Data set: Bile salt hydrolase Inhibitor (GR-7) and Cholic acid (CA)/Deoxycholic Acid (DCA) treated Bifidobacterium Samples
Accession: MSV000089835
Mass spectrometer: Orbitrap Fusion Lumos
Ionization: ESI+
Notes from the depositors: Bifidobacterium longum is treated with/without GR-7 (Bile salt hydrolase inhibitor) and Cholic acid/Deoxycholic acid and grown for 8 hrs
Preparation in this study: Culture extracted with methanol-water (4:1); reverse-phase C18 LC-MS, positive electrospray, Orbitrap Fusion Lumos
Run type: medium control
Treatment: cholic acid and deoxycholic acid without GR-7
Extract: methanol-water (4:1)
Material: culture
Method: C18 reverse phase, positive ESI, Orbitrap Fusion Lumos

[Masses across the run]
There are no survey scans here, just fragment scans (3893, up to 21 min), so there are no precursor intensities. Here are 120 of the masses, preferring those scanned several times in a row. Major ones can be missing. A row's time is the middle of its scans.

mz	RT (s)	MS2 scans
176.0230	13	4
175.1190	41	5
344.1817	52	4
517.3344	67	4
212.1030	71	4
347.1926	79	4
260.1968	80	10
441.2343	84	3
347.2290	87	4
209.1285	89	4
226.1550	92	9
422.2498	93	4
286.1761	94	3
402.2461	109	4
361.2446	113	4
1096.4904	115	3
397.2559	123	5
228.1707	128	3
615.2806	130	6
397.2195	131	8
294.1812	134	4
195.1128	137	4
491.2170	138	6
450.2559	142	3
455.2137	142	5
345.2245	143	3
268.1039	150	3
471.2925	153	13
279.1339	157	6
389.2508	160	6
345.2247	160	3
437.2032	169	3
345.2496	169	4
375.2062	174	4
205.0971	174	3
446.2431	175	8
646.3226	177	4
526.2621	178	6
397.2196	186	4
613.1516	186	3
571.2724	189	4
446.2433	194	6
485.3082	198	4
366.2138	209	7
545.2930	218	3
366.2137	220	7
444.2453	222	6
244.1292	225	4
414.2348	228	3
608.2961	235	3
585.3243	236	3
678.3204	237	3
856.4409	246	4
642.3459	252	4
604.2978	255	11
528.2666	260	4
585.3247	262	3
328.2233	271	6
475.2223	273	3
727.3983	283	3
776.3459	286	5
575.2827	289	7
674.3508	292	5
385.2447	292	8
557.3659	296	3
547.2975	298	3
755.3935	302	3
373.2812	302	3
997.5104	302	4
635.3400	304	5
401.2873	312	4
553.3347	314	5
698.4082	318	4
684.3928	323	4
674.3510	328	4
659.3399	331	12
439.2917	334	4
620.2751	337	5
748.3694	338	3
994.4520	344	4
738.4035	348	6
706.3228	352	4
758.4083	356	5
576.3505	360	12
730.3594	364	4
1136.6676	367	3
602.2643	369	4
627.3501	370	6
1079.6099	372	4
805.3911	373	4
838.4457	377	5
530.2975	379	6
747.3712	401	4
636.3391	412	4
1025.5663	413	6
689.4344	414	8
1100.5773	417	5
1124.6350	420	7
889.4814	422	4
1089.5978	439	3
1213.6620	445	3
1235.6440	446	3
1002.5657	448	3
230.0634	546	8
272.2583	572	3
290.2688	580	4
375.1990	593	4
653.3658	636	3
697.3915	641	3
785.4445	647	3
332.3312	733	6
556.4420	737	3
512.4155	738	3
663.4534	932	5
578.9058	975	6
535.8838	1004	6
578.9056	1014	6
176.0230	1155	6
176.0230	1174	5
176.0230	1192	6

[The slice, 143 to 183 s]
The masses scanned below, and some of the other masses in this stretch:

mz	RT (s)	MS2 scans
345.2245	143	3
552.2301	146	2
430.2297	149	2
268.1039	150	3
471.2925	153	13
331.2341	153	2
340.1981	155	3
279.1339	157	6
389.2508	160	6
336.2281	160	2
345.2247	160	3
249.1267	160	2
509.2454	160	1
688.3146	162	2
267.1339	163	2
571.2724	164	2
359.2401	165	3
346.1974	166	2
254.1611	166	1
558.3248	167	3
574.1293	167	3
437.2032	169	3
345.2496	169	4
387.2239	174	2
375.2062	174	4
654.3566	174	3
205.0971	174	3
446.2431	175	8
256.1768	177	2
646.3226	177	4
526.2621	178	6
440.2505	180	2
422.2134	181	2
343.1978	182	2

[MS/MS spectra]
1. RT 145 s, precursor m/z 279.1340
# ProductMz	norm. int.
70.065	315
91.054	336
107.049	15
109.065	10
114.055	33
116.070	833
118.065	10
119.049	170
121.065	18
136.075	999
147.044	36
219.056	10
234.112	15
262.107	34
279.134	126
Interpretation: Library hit: tyrosyl-proline; C14H18N2O4; [M+H]+; NC(Cc1ccc(O)cc1)C(=O)N1CCCC1C(=O)O. Regioisomers cannot be ruled out by MS2.
Annotated peaks:
m/z 70.065 C4H8N+ pyrrolinium (proline/pyrrolidine immonium)
m/z 91.054 C7H7+ benzyl/tropylium
m/z 114.055 C5H8NO2+ (*N1CCCC1C(=O)O)
m/z 116.070 C5H10NO2+ (*N1CCCC1C(=O)O)
m/z 118.065 C8H8N+
m/z 119.049 C8H7O+
m/z 121.065 C8H9O+
m/z 136.075 C8H10NO+ tyrosine immonium
m/z 147.044 C9H7O2+
m/z 234.112 C13H16NO3+ (CH3NO lost)
m/z 262.107 C14H16NO4+ (NH3 lost)
m/z 279.134 precursor

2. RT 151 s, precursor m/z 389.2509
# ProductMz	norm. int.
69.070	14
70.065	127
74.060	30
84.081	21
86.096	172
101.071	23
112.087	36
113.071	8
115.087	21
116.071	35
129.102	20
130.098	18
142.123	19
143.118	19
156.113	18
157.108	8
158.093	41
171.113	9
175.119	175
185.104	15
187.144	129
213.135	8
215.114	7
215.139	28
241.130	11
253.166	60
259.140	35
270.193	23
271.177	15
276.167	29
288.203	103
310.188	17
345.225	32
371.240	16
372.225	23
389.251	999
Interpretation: Tentatively Ile-Arg-Thr, CCC(C)C(N)C(=O)NC(CCCN=C(N)N)C(=O)NC(C(=O)O)C(C)O or a related isomer (C16H32N6O5, [M+H]+). (p = 0.51).
Structure candidates for C16H32N6O5 [M+H]+, most likely first:
0.15 Ile-Arg-Thr, CCC(C)C(N)C(=O)NC(CCCN=C(N)N)C(=O)NC(C(=O)O)C(C)O
0.85 something else
Annotated peaks:
m/z 69.070 C5H9+
m/z 70.065 C4H8N+
m/z 74.060 C3H8NO+
m/z 84.081 C5H10N+
m/z 86.096 C5H12N+
m/z 101.071 C4H9N2O+
m/z 112.087 C5H10N3+
m/z 113.071 C5H9N2O+
m/z 115.087 C5H11N2O+
m/z 116.071 C5H10NO2+
m/z 129.102 C6H13N2O+
m/z 130.098 C5H12N3O+
m/z 142.123 C8H16NO+
m/z 143.118 C7H15N2O+
m/z 156.113 C7H14N3O+
m/z 157.108 C6H13N4O+
m/z 158.093 C6H12N3O2+
m/z 171.113 C8H15N2O2+
m/z 175.119 C6H15N4O2+
m/z 185.104 C7H13N4O2+
m/z 187.144 C9H19N2O2+
m/z 213.135 C9H17N4O2+
m/z 215.114 C8H15N4O3+
m/z 215.139 C10H19N2O3+
m/z 241.130 C10H17N4O3+
m/z 253.166 C12H21N4O2+
m/z 259.140 C10H19N4O4+
m/z 270.193 C12H24N5O2+
m/z 271.177 C12H23N4O3+
m/z 276.167 C10H22N5O4+
m/z 288.203 C12H26N5O3+
m/z 310.188 C14H24N5O3+
m/z 345.225 C14H29N6O4+ (C2H4O lost)
m/z 371.240 C16H31N6O4+ (H2O lost)
m/z 372.225 C16H30N5O5+ (NH3 lost)
m/z 389.251 precursor

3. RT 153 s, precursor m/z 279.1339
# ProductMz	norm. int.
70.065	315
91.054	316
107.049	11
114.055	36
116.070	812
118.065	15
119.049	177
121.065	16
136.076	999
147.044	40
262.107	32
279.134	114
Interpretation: Putatively tyrosyl-proline (C14H18N2O4, [M+H]+): NC(Cc1ccc(O)cc1)C(=O)N1CCCC1C(=O)O No standard was run, so an isomer is possible.
Annotated peaks:
m/z 70.065 C4H8N+ pyrrolinium (proline/pyrrolidine immonium)
m/z 91.054 C7H7+ benzyl/tropylium
m/z 114.055 C5H8NO2+ (*N1CCCC1C(=O)O)
m/z 116.070 C5H10NO2+ (*N1CCCC1C(=O)O)
m/z 118.065 C8H8N+
m/z 119.049 C8H7O+
m/z 121.065 C8H9O+
m/z 136.076 C8H10NO+ tyrosine immonium
m/z 147.044 C9H7O2+
m/z 262.107 C14H16NO4+ (NH3 lost)
m/z 279.134 precursor

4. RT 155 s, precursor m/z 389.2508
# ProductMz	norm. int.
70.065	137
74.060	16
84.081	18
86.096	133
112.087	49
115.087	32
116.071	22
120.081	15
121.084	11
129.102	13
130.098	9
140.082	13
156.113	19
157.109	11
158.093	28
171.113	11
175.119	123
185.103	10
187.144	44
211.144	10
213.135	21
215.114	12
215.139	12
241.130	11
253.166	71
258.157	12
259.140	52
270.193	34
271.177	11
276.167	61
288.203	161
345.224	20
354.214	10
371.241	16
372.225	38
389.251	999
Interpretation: Tentatively Ile-Arg-Thr, CCC(C)C(N)C(=O)NC(CCCN=C(N)N)C(=O)NC(C(=O)O)C(C)O or a related isomer (C16H32N6O5, [M+H]+). (p = 0.51). Likely class: Polypeptides.
Structure candidates for C16H32N6O5 [M+H]+, most likely first:
0.15 Ile-Arg-Thr, CCC(C)C(N)C(=O)NC(CCCN=C(N)N)C(=O)NC(C(=O)O)C(C)O
0.85 something else
Annotated peaks:
m/z 70.065 C4H8N+
m/z 74.060 C3H8NO+
m/z 84.081 C5H10N+
m/z 86.096 C5H12N+
m/z 112.087 C5H10N3+
m/z 115.087 C5H11N2O+
m/z 116.071 C5H10NO2+
m/z 120.081 C8H10N+
m/z 129.102 C6H13N2O+
m/z 130.098 C5H12N3O+
m/z 140.082 C6H10N3O+
m/z 156.113 C7H14N3O+
m/z 157.109 C6H13N4O+
m/z 158.093 C6H12N3O2+
m/z 171.113 C8H15N2O2+
m/z 175.119 C6H15N4O2+
m/z 185.103 C7H13N4O2+
m/z 187.144 C9H19N2O2+
m/z 211.144 C11H19N2O2+
m/z 213.135 C9H17N4O2+
m/z 215.114 C8H15N4O3+
m/z 215.139 C10H19N2O3+
m/z 253.166 C12H21N4O2+
m/z 259.140 C10H19N4O4+
m/z 270.193 C12H24N5O2+
m/z 276.167 C10H22N5O4+
m/z 288.203 C12H26N5O3+
m/z 345.224 C14H29N6O4+ (C2H4O lost)
m/z 354.214 C16H28N5O4+ (H2O + NH3 lost)
m/z 371.241 C16H31N6O4+ (H2O lost)
m/z 372.225 C16H30N5O5+ (NH3 lost)
m/z 389.251 precursor

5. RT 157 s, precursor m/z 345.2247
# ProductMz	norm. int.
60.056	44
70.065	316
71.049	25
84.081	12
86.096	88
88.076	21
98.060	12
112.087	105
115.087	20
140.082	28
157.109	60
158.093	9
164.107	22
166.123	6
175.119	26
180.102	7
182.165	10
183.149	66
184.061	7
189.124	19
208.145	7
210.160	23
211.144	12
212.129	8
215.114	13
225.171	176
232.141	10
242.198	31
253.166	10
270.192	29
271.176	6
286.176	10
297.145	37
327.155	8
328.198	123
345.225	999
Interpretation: Tentatively Arg-Leu-Gly, CC(C)CC(NC(=O)C(N)CCCN=C(N)N)C(=O)NCC(=O)O or a related isomer (C14H28N6O4, [M+H]+). (p = 0.51).
Structure candidates for C14H28N6O4 [M+H]+, most likely first:
0.19 Arg-Leu-Gly, CC(C)CC(NC(=O)C(N)CCCN=C(N)N)C(=O)NCC(=O)O
0.08 Arg-Ile-Gly, CCC(C)C(NC(=O)C(N)CCCN=C(N)N)C(=O)NCC(=O)O
0.73 something else
Annotated peaks:
m/z 70.065 C4H8N+
m/z 71.049 C4H7O+
m/z 86.096 C5H12N+
m/z 88.076 C4H10NO+
m/z 112.087 C5H10N3+
m/z 115.087 C5H11N2O+
m/z 140.082 C6H10N3O+
m/z 157.109 C6H13N4O+
m/z 164.107 C10H14NO+
m/z 175.119 C6H15N4O2+
m/z 183.149 C10H19N2O+
m/z 189.124 C8H17N2O3+
m/z 210.160 C11H20N3O+
m/z 215.114 C8H15N4O3+
m/z 225.171 C11H21N4O+
m/z 242.198 C11H24N5O+
m/z 270.192 C12H24N5O2+ (C2H5NO2 lost)
m/z 328.198 C14H26N5O4+ (NH3 lost)
m/z 345.225 precursor

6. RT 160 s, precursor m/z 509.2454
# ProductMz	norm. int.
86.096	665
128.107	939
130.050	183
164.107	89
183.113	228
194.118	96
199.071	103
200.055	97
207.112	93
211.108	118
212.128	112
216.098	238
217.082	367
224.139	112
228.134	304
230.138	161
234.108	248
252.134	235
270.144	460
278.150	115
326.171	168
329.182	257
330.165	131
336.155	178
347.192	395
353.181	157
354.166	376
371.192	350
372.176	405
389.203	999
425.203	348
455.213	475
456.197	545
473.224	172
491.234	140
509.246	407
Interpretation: Ion formula probably C20H37N4O11+. (p = 0.66).
Annotated peaks:
m/z 86.096 C5H12N+
m/z 128.107 C7H14NO+
m/z 130.050 C5H8NO3+
m/z 164.107 C10H14NO+
m/z 183.113 C9H15N2O2+
m/z 194.118 C11H16NO2+
m/z 199.071 C8H11N2O4+
m/z 200.055 C8H10NO5+
m/z 207.112 C11H15N2O2+
m/z 211.108 C10H15N2O3+
m/z 212.128 C11H18NO3+
m/z 216.098 C8H14N3O4+
m/z 217.082 C8H13N2O5+
m/z 224.139 C11H18N3O2+
m/z 228.134 C10H18N3O3+
m/z 230.138 C11H20NO4+
m/z 234.108 C8H16N3O5+
m/z 252.134 C12H18N3O3+
m/z 270.144 C12H20N3O4+
m/z 278.150 C14H20N3O3+
m/z 326.171 C15H24N3O5+
m/z 329.182 C14H25N4O5+
m/z 330.165 C14H24N3O6+
m/z 347.192 C14H27N4O6+
m/z 353.181 C15H29O9+
m/z 371.192 C16H27N4O6+
m/z 372.176 C16H26N3O7+
m/z 389.203 C16H29N4O7+
m/z 425.203 C19H29N4O7+
m/z 455.213 C20H31N4O8+ (3 H2O lost)
m/z 456.197 C20H30N3O9+ (2 H2O + NH3 lost)
m/z 473.224 C20H33N4O9+ (2 H2O lost)
m/z 491.234 C20H35N4O10+ (H2O lost)
m/z 509.246 precursor

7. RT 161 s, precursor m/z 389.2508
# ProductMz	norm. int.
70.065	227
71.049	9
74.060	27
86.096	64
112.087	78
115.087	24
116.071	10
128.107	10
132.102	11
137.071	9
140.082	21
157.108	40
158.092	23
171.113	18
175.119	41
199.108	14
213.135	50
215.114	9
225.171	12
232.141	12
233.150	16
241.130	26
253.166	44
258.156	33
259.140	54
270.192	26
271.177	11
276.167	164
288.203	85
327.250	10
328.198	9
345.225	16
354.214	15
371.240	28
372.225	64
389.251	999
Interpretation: Tentatively Ile-Arg-Thr, CCC(C)C(N)C(=O)NC(CCCN=C(N)N)C(=O)NC(C(=O)O)C(C)O or a related isomer (C16H32N6O5, [M+H]+). (p = 0.51).
Structure candidates for C16H32N6O5 [M+H]+, most likely first:
0.15 Ile-Arg-Thr, CCC(C)C(N)C(=O)NC(CCCN=C(N)N)C(=O)NC(C(=O)O)C(C)O
0.85 something else
Annotated peaks:
m/z 70.065 C4H8N+
m/z 71.049 C4H7O+
m/z 74.060 C3H8NO+
m/z 86.096 C5H12N+
m/z 112.087 C5H10N3+
m/z 115.087 C5H11N2O+
m/z 116.071 C5H10NO2+
m/z 128.107 C7H14NO+
m/z 132.102 C6H14NO2+
m/z 140.082 C6H10N3O+
m/z 157.108 C6H13N4O+
m/z 158.092 C6H12N3O2+
m/z 171.113 C8H15N2O2+
m/z 175.119 C6H15N4O2+
m/z 199.108 C9H15N2O3+
m/z 213.135 C9H17N4O2+
m/z 225.171 C11H21N4O+
m/z 232.141 C8H18N5O3+
m/z 233.150 C10H21N2O4+
m/z 241.130 C10H17N4O3+
m/z 253.166 C12H21N4O2+
m/z 258.156 C10H20N5O3+
m/z 259.140 C10H19N4O4+
m/z 270.192 C12H24N5O2+
m/z 271.177 C12H23N4O3+
m/z 276.167 C10H22N5O4+
m/z 288.203 C12H26N5O3+
m/z 327.250 C15H31N6O2+ (CH2O3 lost)
m/z 328.198 C14H26N5O4+ (C2H7NO lost)
m/z 354.214 C16H28N5O4+ (H2O + NH3 lost)
m/z 371.240 C16H31N6O4+ (H2O lost)
m/z 372.225 C16H30N5O5+ (NH3 lost)
m/z 389.251 precursor

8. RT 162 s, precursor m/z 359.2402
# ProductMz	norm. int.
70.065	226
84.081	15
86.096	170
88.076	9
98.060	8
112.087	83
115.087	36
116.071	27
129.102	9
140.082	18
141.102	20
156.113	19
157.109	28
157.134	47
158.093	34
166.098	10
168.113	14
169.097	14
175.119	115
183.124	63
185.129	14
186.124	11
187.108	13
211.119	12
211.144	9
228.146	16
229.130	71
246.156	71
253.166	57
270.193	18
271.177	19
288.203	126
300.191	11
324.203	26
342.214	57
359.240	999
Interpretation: Tentatively Arg-Ala-Ile, CCC(C)C(NC(=O)C(C)NC(=O)C(N)CCCN=C(N)N)C(=O)O or a related isomer (C15H30N6O4, [M+H]+). (p = 0.51). Likely class: Polypeptides. A better scan would help confirm this.
Structure candidates for C15H30N6O4 [M+H]+, most likely first:
0.25 Arg-Ala-Ile, CCC(C)C(NC(=O)C(C)NC(=O)C(N)CCCN=C(N)N)C(=O)O
0.03 Arg-Ala-Leu, CC(C)CC(NC(=O)C(C)NC(=O)C(N)CCCN=C(N)N)C(=O)O
0.72 something else
Annotated peaks:
m/z 70.065 C4H8N+
m/z 84.081 C5H10N+
m/z 86.096 C5H12N+
m/z 88.076 C4H10NO+
m/z 112.087 C5H10N3+
m/z 115.087 C5H11N2O+
m/z 116.071 C5H10NO2+
m/z 140.082 C6H10N3O+
m/z 141.102 C7H13N2O+
m/z 156.113 C7H14N3O+
m/z 157.109 C6H13N4O+
m/z 157.134 C8H17N2O+
m/z 158.093 C6H12N3O2+
m/z 166.098 C8H12N3O+
m/z 168.113 C8H14N3O+
m/z 169.097 C8H13N2O2+
m/z 175.119 C6H15N4O2+
m/z 183.124 C8H15N4O+
m/z 186.124 C8H16N3O2+
m/z 187.108 C8H15N2O3+
m/z 211.119 C9H15N4O2+
m/z 228.146 C9H18N5O2+
m/z 229.130 C9H17N4O3+
m/z 246.156 C9H20N5O3+
m/z 253.166 C12H21N4O2+
m/z 270.193 C12H24N5O2+ (C3H7NO2 lost)
m/z 271.177 C12H23N4O3+ (C3H8N2O lost)
m/z 288.203 C12H26N5O3+ (C3H5NO lost)
m/z 300.191 C14H26N3O4+ (CH5N3 lost)
m/z 324.203 C15H26N5O3+ (H2O + NH3 lost)
m/z 342.214 C15H28N5O4+ (NH3 lost)
m/z 359.240 precursor

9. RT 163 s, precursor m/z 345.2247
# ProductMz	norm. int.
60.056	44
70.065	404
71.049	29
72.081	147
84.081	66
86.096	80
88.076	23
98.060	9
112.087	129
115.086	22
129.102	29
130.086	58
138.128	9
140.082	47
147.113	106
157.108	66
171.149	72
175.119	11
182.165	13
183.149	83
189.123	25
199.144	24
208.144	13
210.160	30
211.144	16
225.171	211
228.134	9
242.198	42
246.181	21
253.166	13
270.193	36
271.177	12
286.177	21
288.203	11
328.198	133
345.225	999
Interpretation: Tentatively Arg-Leu-Gly, CC(C)CC(NC(=O)C(N)CCCN=C(N)N)C(=O)NCC(=O)O or a related isomer (C14H28N6O4, [M+H]+). (p = 0.51).
Structure candidates for C14H28N6O4 [M+H]+, most likely first:
0.19 Arg-Leu-Gly, CC(C)CC(NC(=O)C(N)CCCN=C(N)N)C(=O)NCC(=O)O
0.08 Arg-Ile-Gly, CCC(C)C(NC(=O)C(N)CCCN=C(N)N)C(=O)NCC(=O)O
0.73 something else
Annotated peaks:
m/z 70.065 C4H8N+
m/z 71.049 C4H7O+
m/z 72.081 C4H10N+
m/z 84.081 C5H10N+
m/z 86.096 C5H12N+
m/z 88.076 C4H10NO+
m/z 112.087 C5H10N3+
m/z 115.086 C5H11N2O+
m/z 129.102 C6H13N2O+
m/z 130.086 C6H12NO2+
m/z 140.082 C6H10N3O+
m/z 147.113 C6H15N2O2+
m/z 157.108 C6H13N4O+
m/z 171.149 C9H19N2O+
m/z 183.149 C10H19N2O+
m/z 189.123 C8H17N2O3+
m/z 199.144 C10H19N2O2+
m/z 210.160 C11H20N3O+
m/z 225.171 C11H21N4O+
m/z 242.198 C11H24N5O+
m/z 246.181 C11H24N3O3+ (C3H5N3O lost)
m/z 270.193 C12H24N5O2+ (C2H5NO2 lost)
m/z 286.177 C13H24N3O4+ (CH5N3 lost)
m/z 328.198 C14H26N5O4+ (NH3 lost)
m/z 345.225 precursor

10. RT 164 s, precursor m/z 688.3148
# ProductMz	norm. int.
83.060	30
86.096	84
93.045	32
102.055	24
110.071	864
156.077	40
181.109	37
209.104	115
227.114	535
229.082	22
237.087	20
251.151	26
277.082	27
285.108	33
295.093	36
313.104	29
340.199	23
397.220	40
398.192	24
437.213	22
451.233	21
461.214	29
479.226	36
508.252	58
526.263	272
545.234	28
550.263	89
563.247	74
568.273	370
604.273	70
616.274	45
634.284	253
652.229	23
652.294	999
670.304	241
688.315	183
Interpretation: Losses from the precursor: H2O to 670.304, 2 H2O to 652.294, C6H10O5 to 526.263. By mass alone: 110.071 C5H8N3+, 86.096 C5H12N+. Often a marker: 110.071 (histidine immonium); isomers are possible. No formula scored well. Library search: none.

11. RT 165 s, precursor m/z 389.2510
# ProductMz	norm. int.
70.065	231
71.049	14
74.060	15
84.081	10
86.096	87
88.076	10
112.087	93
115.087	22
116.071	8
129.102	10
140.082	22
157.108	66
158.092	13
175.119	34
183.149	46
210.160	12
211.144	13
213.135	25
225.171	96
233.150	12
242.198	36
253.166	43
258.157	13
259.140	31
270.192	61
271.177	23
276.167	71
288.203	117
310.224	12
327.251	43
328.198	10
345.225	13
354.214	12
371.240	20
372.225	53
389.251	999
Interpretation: Tentatively Arg-Thr-Ile, CCC(C)C(NC(=O)C(NC(=O)C(N)CCCN=C(N)N)C(C)O)C(=O)O or a related isomer (C16H32N6O5, [M+H]+). (p = 0.51). Likely class: Polypeptides.
Annotated peaks:
m/z 70.065 C4H8N+
m/z 71.049 C4H7O+
m/z 74.060 C3H8NO+
m/z 84.081 C5H10N+
m/z 86.096 C5H12N+
m/z 88.076 C4H10NO+
m/z 112.087 C5H10N3+
m/z 115.087 C5H11N2O+
m/z 129.102 C6H13N2O+
m/z 140.082 C6H10N3O+
m/z 157.108 C6H13N4O+
m/z 158.092 C6H12N3O2+
m/z 175.119 C6H15N4O2+
m/z 183.149 C10H19N2O+
m/z 210.160 C11H20N3O+
m/z 211.144 C11H19N2O2+
m/z 213.135 C9H17N4O2+
m/z 225.171 C11H21N4O+
m/z 233.150 C10H21N2O4+
m/z 242.198 C11H24N5O+
m/z 253.166 C12H21N4O2+
m/z 258.157 C10H20N5O3+
m/z 259.140 C10H19N4O4+
m/z 270.192 C12H24N5O2+
m/z 271.177 C12H23N4O3+
m/z 276.167 C10H22N5O4+
m/z 288.203 C12H26N5O3+
m/z 310.224 C15H28N5O2+ (CH5NO3 lost)
m/z 327.251 C15H31N6O2+ (CH2O3 lost)
m/z 328.198 C14H26N5O4+ (C2H7NO lost)
m/z 345.225 C14H29N6O4+ (C2H4O lost)
m/z 354.214 C16H28N5O4+ (H2O + NH3 lost)
m/z 371.240 C16H31N6O4+ (H2O lost)
m/z 372.225 C16H30N5O5+ (NH3 lost)
m/z 389.251 precursor

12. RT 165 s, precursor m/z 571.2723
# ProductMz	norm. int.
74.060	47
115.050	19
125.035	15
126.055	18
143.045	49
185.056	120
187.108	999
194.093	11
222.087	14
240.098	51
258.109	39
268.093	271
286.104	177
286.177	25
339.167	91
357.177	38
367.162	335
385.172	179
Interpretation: Ion C24H39N6O10+, likely [M+H]+ of C24H38N6O10; structure open. (p = 0.83).
Annotated peaks:
m/z 74.060 C3H8NO+
m/z 143.045 C5H7N2O3+
m/z 187.108 C8H15N2O3+
m/z 240.098 C10H14N3O4+
m/z 268.093 C11H14N3O5+
m/z 286.104 C11H16N3O6+
m/z 339.167 C15H23N4O5+
m/z 367.162 C16H23N4O6+

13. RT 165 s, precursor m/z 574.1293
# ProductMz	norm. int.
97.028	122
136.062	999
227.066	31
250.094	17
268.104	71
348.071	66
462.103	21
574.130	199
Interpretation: Ion C19H25N7O12P+, likely [M+H]+ of C19H24N7O12P; structure open. (p = 0.99).
Structure candidates for C19H24N7O12P [M+H]+, most likely first:
0.25 Nc1ncnc2c1ncn2C1OC(CO)C(OP(=O)(O)OCC2OC(n3ccc(=O)[nH]c3=O)C(O)C2O)C1O
0.17 Uridylyladenosine, Nc1ncnc2c1ncn2C1OC(COP(=O)(O)OC2C(CO)OC(n3ccc(=O)[nH]c3=O)C2O)C(O)C1O
0.58 something else
Annotated peaks:
m/z 97.028 C5H5O2+
m/z 136.062 C5H6N5+
m/z 268.104 C10H14N5O4+
m/z 574.130 precursor

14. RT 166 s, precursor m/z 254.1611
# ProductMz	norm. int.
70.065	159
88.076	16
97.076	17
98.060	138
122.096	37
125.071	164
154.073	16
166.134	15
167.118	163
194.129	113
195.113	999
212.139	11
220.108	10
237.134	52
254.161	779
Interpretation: Tentatively Verpacamide A, NC(N)=NCCCC1NC(=O)C2CCCN2C1=O or a related isomer (C11H19N5O2, [M+H]+). (p = 0.60).
Annotated peaks:
m/z 70.065 C4H8N+
m/z 98.060 C5H8NO+
m/z 125.071 C6H9N2O+
m/z 167.118 C9H15N2O+ (C2H5N3O lost)
m/z 194.129 C10H16N3O+ (CH4N2O lost)
m/z 195.113 C10H15N2O2+ (CH5N3 lost)
m/z 237.134 C11H17N4O2+ (NH3 lost)
m/z 254.161 precursor

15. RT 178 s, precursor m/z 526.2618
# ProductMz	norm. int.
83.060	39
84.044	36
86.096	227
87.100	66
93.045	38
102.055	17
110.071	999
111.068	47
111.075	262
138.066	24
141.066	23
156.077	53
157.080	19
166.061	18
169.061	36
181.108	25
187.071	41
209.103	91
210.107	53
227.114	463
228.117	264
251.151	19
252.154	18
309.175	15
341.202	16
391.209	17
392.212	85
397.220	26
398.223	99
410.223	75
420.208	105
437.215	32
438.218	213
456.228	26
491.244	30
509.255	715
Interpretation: Tentatively CC(C)CC(NC(=O)CNC(=O)C(N)CCC(=O)O)C(=O)NC(Cc1cnc[nH]1)C(=O)NC(C)C(=O)O or a related isomer (C22H35N7O8, [M+H]+). (p = 0.52).
Structure candidates for C22H35N7O8 [M+H]+, most likely first:
0.11 CC(C)CC(NC(=O)CNC(=O)C(N)CCC(=O)O)C(=O)NC(Cc1cnc[nH]1)C(=O)NC(C)C(=O)O
0.89 something else
Annotated peaks:
m/z 86.096 C5H12N+
m/z 110.071 C5H8N3+
m/z 156.077 C6H10N3O2+
m/z 187.071 C7H11N2O4+
m/z 209.103 C9H13N4O2+
m/z 227.114 C9H15N4O3+
m/z 398.223 C14H32N5O8+
m/z 410.223 C15H32N5O8+
m/z 420.208 C16H30N5O8+

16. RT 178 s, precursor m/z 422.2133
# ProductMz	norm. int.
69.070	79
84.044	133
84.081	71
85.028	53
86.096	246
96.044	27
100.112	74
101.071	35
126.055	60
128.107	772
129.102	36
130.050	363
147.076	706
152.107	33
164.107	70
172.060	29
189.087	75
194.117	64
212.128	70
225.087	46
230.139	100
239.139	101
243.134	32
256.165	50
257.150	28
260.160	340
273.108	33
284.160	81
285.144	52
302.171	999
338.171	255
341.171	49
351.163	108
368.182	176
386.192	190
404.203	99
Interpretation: Ion C17H32N3O9+, likely [M+H]+ of C17H31N3O9; structure open. (p = 0.83). Likely class: Carboxylic acids and derivatives.
Structure candidates for C17H31N3O9 [M+H]+, most likely first:
0.12 CC(C)CC(NC1OC(CO)C(O)C(O)C1O)C(=O)NC(CCC(N)=O)C(=O)O (in silico)
0.88 something else
Annotated peaks:
m/z 69.070 C5H9+
m/z 84.044 C4H6NO+
m/z 84.081 C5H10N+
m/z 85.028 C4H5O2+
m/z 86.096 C5H12N+
m/z 100.112 C6H14N+
m/z 126.055 C6H8NO2+
m/z 128.107 C7H14NO+
m/z 130.050 C5H8NO3+
m/z 147.076 C5H11N2O3+
m/z 164.107 C10H14NO+
m/z 189.087 C7H13N2O4+
m/z 194.117 C11H16NO2+
m/z 212.128 C11H18NO3+
m/z 225.087 C10H13N2O4+
m/z 230.139 C11H20NO4+
m/z 239.139 C12H19N2O3+
m/z 256.165 C12H22N3O3+
m/z 260.160 C11H22N3O4+
m/z 284.160 C13H22N3O4+
m/z 285.144 C13H21N2O5+
m/z 302.171 C13H24N3O5+
m/z 338.171 C16H24N3O5+
m/z 341.171 C16H25N2O6+
m/z 368.182 C17H26N3O6+ (3 H2O lost)
m/z 386.192 C17H28N3O7+ (2 H2O lost)
m/z 404.203 C17H30N3O8+ (H2O lost)

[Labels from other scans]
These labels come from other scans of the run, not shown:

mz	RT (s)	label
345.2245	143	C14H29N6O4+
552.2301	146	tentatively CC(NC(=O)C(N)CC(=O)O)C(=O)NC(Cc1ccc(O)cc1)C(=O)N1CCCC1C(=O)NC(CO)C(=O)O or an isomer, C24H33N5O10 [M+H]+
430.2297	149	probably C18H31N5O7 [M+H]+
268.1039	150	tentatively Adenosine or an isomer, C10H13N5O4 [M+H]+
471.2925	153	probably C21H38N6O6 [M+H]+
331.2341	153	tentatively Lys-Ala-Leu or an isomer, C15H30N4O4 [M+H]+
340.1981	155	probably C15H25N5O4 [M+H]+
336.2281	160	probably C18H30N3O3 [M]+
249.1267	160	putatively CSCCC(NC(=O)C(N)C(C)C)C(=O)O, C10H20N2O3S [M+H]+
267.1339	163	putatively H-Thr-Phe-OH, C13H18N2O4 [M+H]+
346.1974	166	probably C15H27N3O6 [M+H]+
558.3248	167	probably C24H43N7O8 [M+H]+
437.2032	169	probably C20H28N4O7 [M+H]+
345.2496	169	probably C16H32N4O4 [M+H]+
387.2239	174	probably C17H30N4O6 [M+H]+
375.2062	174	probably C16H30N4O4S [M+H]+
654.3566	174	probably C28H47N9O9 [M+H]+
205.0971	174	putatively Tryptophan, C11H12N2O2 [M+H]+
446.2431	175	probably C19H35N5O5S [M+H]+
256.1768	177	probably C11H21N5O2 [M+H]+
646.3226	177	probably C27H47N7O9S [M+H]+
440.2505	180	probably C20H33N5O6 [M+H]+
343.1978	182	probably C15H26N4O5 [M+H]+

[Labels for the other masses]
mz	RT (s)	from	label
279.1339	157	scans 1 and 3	putatively tyrosyl-proline, C14H18N2O4 [M+H]+
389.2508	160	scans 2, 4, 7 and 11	tentatively Ile-Arg-Thr or an isomer, C16H32N6O5 [M+H]+
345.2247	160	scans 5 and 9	tentatively Arg-Leu-Gly or an isomer, C14H28N6O4 [M+H]+
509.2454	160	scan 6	tentatively C20H37N4O11+
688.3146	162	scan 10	unknown
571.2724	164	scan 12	probably C24H38N6O10 [M+H]+
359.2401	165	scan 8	tentatively Arg-Ala-Ile or an isomer, C15H30N6O4 [M+H]+
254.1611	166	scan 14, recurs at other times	tentatively Verpacamide A or an isomer, C11H19N5O2 [M+H]+ (perhaps background, or a peak's tail)
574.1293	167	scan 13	probably C19H24N7O12P [M+H]+
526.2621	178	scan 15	tentatively CC(C)CC(NC(=O)CNC(=O)C(N)CCC(=O)O)C(=O)NC(Cc1cnc[nH]1)C(=O)NC(C)C(=O)O or an isomer, C22H35N7O8 [M+H]+
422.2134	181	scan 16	probably C17H31N3O9 [M+H]+